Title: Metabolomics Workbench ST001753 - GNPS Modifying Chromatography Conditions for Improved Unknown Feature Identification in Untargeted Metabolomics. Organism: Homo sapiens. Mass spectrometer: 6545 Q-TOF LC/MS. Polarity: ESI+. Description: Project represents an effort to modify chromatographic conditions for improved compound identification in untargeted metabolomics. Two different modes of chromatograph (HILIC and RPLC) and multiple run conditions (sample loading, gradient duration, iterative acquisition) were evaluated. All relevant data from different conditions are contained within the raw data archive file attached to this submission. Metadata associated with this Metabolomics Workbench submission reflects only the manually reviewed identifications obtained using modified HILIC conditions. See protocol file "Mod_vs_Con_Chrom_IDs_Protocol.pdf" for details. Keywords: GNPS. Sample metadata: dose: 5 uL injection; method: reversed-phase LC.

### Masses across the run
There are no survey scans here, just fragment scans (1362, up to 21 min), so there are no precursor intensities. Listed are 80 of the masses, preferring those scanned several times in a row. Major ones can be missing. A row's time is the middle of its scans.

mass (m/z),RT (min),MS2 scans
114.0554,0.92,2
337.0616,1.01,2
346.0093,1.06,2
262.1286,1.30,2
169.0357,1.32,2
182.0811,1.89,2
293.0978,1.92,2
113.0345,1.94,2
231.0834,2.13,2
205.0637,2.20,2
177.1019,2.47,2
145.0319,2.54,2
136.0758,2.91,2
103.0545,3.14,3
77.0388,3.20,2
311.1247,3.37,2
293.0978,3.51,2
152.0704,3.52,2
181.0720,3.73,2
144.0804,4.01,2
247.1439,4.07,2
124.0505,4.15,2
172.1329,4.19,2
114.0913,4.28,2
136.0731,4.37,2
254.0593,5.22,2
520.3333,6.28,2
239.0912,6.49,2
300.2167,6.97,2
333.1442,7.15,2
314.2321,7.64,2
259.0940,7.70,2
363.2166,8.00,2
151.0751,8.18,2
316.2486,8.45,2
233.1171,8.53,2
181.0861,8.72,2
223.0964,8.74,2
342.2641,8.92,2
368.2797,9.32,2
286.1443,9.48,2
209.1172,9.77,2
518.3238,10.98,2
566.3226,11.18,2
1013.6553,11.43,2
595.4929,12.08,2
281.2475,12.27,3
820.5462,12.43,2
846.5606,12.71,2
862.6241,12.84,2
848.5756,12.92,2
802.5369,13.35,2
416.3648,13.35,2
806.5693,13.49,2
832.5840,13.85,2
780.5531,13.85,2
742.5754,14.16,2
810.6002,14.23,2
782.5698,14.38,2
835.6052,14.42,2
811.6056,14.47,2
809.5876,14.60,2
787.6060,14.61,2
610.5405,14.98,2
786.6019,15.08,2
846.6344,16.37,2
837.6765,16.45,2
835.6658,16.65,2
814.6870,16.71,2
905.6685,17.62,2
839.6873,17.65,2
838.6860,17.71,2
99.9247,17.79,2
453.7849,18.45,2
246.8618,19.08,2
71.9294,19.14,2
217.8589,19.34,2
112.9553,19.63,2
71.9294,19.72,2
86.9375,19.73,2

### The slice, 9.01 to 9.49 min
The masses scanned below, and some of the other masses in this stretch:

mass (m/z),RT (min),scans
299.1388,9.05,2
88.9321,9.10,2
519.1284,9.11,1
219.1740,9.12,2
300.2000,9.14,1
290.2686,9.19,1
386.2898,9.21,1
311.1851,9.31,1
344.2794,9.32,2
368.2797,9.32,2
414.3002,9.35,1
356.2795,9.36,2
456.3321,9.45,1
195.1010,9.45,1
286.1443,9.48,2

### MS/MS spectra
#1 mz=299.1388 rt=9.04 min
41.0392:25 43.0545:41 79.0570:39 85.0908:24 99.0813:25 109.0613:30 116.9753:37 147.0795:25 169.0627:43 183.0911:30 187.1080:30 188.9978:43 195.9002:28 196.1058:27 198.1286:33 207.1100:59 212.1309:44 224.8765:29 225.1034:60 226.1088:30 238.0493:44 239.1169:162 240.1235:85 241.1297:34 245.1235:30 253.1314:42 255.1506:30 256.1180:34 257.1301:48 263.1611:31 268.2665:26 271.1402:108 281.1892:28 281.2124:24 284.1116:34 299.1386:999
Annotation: Best ion formula, uncertain: C17H19N2O3+.

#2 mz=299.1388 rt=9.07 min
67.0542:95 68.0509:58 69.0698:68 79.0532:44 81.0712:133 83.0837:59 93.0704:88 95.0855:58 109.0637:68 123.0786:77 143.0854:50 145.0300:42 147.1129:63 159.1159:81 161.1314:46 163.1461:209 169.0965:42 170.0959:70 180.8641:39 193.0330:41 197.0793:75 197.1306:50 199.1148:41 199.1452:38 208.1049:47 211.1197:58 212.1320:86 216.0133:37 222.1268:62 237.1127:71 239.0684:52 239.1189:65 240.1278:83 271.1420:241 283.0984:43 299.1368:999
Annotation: Best ion formula, uncertain: C17H19N2O3+. A better scan would help confirm this.

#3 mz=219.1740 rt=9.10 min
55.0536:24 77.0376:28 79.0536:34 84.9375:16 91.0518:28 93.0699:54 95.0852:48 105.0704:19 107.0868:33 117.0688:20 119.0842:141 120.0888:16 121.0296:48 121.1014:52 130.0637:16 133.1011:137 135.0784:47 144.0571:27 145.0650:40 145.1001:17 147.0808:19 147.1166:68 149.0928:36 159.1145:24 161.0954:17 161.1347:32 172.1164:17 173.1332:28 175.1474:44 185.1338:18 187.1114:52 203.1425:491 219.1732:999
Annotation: The ion is C15H23O+. A better scan would help confirm this. Confidence 0.97.
Annotated peaks:
  m/z 55.0536 C4H7+
  m/z 77.0376 C6H5+
  m/z 79.0536 C6H7+
  m/z 93.0699 C7H9+
  m/z 95.0852 C7H11+
  m/z 117.0688 C9H9+
  m/z 121.1014 C9H13+ (C6H10O lost)
  m/z 133.1011 C10H13+ (C5H10O lost)
  m/z 147.1166 C11H15+ (C4H8O lost)
  m/z 175.1474 C13H19+ (C2H4O lost)
  m/z 203.1425 C14H19O+ (CH4 lost)
  m/z 219.1732 precursor

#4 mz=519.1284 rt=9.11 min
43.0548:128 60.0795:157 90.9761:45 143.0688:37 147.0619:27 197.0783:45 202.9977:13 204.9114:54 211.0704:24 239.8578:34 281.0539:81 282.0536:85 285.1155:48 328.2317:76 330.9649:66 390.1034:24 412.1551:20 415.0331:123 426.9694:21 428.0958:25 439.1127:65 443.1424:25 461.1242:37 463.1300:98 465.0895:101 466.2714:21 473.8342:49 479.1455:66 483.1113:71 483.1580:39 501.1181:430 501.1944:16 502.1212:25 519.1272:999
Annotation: Neutral losses: H2O to 501.1181. Fragments with one fitting formula: 43.0548 C3H7+. No formula scored well. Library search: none.

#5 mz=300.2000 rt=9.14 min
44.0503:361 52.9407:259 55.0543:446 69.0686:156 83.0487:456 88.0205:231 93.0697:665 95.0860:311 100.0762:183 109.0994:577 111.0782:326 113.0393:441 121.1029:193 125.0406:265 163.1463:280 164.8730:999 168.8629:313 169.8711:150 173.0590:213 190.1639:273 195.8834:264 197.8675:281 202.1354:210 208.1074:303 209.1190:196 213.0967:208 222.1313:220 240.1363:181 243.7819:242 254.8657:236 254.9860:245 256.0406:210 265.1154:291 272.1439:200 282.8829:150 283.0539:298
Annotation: Fragments with one fitting formula: 100.0762 C5H10NO+, 95.0860 C7H11+, 93.0697 C7H9+, 55.0543 C4H7+. No formula scored well. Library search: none.

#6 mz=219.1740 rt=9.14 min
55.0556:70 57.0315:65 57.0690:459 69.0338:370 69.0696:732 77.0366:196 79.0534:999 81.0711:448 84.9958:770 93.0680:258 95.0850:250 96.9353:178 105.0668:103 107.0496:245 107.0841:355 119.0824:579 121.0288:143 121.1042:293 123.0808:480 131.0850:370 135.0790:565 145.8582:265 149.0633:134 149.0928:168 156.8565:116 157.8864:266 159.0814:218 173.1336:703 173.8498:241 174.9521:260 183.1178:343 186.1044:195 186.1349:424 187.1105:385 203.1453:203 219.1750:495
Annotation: The ion is C15H23O+.

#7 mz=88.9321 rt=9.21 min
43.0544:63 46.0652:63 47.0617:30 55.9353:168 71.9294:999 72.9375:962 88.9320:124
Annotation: Likely inorganic or metal-containing ion. Confidence 0.80.

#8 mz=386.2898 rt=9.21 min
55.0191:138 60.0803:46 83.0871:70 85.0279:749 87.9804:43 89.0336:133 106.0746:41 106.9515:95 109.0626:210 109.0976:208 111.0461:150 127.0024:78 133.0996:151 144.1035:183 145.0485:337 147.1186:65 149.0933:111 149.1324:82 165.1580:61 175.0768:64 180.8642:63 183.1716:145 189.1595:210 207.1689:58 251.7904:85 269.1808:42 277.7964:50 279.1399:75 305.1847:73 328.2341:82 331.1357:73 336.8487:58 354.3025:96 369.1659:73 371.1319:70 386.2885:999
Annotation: acylcarnitine; CAR 14:1;O; C21H39NO5; [M+H]+.
Annotated peaks:
  m/z 60.0803 C3H10N+
  m/z 85.0279 C4H5O2+
  m/z 127.0024 C5H3O4+
  m/z 145.0485 C6H9O4+
  m/z 149.1324 C11H17+
  m/z 386.2885 precursor

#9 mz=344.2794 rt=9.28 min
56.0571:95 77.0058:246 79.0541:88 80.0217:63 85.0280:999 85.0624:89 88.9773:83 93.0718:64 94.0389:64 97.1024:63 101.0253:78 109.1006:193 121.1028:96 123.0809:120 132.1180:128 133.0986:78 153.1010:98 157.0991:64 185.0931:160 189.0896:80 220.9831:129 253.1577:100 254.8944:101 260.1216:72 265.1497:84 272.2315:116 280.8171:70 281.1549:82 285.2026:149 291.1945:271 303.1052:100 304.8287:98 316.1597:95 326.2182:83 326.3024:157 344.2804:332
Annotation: The ion is C19H38NO4+.

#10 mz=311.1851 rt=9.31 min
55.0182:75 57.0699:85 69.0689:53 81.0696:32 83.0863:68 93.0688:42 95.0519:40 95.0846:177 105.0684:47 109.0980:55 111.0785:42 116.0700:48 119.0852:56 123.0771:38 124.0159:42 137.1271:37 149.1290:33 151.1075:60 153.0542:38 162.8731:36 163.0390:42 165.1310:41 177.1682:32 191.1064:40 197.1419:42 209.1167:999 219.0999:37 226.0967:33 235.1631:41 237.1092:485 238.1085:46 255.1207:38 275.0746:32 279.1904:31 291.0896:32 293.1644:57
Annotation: Best ion formula, uncertain: C17H27O5+. Confidence 0.80.
Annotated peaks:
  m/z 55.0182 C3H3O+
  m/z 57.0699 C4H9+
  m/z 69.0689 C5H9+
  m/z 83.0863 C6H11+
  m/z 93.0688 C7H9+
  m/z 95.0846 C7H11+
  m/z 119.0852 C9H11+
  m/z 163.0390 C9H7O3+
  m/z 209.1167 C12H17O3+

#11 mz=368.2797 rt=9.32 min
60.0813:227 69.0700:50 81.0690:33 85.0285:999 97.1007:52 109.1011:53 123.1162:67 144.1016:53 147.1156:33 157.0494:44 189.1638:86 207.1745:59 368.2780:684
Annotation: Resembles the [M+H]+ spectrum of CAR 18:2 (m/z 424.3421); the precursor differs by -C4H8. 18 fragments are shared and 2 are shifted. Likely C21H37NO4, observed as [M+H]+. Likely change: C4H8 fewer (shorter chain).
Annotated peaks:
  m/z 60.0813 C3H10N+
  m/z 69.0700 C5H9+
  m/z 81.0690 C6H9+
  m/z 85.0285 C4H5O2+
  m/z 97.1007 C7H13+
  m/z 109.1011 C8H13+
  m/z 123.1162 C9H15+
  m/z 144.1016 C7H14NO2+
  m/z 147.1156 C11H15+
  m/z 157.0494 C7H9O4+
  m/z 189.1638 C14H21+
  m/z 207.1745 C14H23O+
  m/z 368.2780 precursor

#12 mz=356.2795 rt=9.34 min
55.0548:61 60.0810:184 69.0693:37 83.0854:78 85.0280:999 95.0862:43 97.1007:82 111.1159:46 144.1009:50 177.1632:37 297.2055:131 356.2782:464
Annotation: [M+H]+ of CAR 13:1, C20H37NO4 (rule-based lipid annotation).
Annotated peaks:
  m/z 55.0548 C4H7+
  m/z 60.0810 C3H10N+
  m/z 83.0854 C6H11+
  m/z 85.0280 C4H5O2+
  m/z 95.0862 C7H11+
  m/z 97.1007 C7H13+
  m/z 111.1159 C8H15+
  m/z 144.1009 C7H14NO2+
  m/z 297.2055 C17H29O4+ (C3H9N lost)
  m/z 356.2782 precursor

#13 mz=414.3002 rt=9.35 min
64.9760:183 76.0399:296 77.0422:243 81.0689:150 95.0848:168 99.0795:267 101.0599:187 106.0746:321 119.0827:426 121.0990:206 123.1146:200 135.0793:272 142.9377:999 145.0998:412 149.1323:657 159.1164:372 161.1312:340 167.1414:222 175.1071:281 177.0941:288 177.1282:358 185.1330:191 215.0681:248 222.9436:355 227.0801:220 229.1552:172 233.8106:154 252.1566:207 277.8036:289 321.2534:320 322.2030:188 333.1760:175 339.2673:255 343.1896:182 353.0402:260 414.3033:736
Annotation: Neutral losses: C2H5NO2 to 339.2673. Fragments with one fitting formula: 159.1164 C12H15+, 149.1323 C11H17+, 101.0599 C5H9O2+, 95.0848 C7H11+, 76.0399 C2H6NO2+. No formula scored well. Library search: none.

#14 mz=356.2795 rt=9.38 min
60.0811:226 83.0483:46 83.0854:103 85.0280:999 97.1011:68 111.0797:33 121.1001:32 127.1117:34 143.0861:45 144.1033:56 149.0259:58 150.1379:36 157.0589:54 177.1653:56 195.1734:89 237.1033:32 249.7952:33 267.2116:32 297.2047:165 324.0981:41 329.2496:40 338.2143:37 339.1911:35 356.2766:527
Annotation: acylcarnitine; CAR 13:1; C20H37NO4; [M+H]+. Double-bond position and branching are not determined.
Annotated peaks:
  m/z 60.0811 C3H10N+
  m/z 83.0483 C5H7O+
  m/z 83.0854 C6H11+
  m/z 85.0280 C4H5O2+
  m/z 97.1011 C7H13+
  m/z 143.0861 C11H11+
  m/z 195.1734 C13H23O+
  m/z 297.2047 C17H29O4+ (C3H9N lost)
  m/z 356.2766 precursor

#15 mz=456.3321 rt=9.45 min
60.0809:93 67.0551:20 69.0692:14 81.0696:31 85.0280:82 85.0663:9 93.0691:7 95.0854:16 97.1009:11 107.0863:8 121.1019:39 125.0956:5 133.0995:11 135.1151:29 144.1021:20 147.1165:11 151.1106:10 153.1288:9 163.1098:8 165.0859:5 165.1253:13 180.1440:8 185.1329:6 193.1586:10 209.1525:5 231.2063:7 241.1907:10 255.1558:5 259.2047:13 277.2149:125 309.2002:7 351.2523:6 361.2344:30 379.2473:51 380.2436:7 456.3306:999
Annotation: Lipid: CAR 18:2;O2 (C25H45NO6, [M+H]+).
Annotated peaks:
  m/z 60.0809 C3H10N+
  m/z 69.0692 C5H9+
  m/z 81.0696 C6H9+
  m/z 85.0280 C4H5O2+
  m/z 93.0691 C7H9+
  m/z 95.0854 C7H11+
  m/z 97.1009 C7H13+
  m/z 107.0863 C8H11+
  m/z 121.1019 C9H13+
  m/z 125.0956 C8H13O+
  m/z 144.1021 C7H14NO2+
  m/z 147.1165 C11H15+
  m/z 151.1106 C10H15O+
  m/z 185.1329 C14H17+
  m/z 193.1586 C13H21O+
  m/z 209.1525 C13H21O2+
  m/z 277.2149 C18H29O2+
  m/z 351.2523 C21H35O4+
  m/z 379.2473 C22H35O5+
  m/z 456.3306 precursor

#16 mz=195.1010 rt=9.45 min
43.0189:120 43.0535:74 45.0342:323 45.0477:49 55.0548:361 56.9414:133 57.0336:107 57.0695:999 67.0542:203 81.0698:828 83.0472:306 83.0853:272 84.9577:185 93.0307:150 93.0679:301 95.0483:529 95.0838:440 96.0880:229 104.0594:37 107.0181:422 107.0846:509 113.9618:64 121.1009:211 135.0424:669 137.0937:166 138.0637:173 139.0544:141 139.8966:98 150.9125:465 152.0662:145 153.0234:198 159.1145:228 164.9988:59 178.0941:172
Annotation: Best ion formula, uncertain: C11H15O3+.

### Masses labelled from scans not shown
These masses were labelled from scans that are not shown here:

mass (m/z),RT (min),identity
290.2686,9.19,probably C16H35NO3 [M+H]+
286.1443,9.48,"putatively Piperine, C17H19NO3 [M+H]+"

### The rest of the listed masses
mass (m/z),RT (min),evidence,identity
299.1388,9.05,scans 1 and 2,tentatively C17H19N2O3+
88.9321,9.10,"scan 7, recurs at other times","probably an inorganic or metal-containing ion (perhaps background, or a peak's tail)"
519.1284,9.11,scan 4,unassigned
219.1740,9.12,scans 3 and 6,probably C15H23O+
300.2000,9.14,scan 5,unassigned
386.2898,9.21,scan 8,"CAR 14:1;O, C21H39NO5 [M+H]+"
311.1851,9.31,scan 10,tentatively C17H27O5+
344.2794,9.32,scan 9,probably C19H38NO4+
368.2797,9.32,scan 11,probably C21H37NO4 [M+H]+
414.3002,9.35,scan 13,unassigned
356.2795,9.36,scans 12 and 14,"CAR 13:1, C20H37NO4 [M+H]+"
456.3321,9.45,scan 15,"CAR 18:2;O2, C25H45NO6 [M+H]+"
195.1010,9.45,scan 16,tentatively C11H15O3+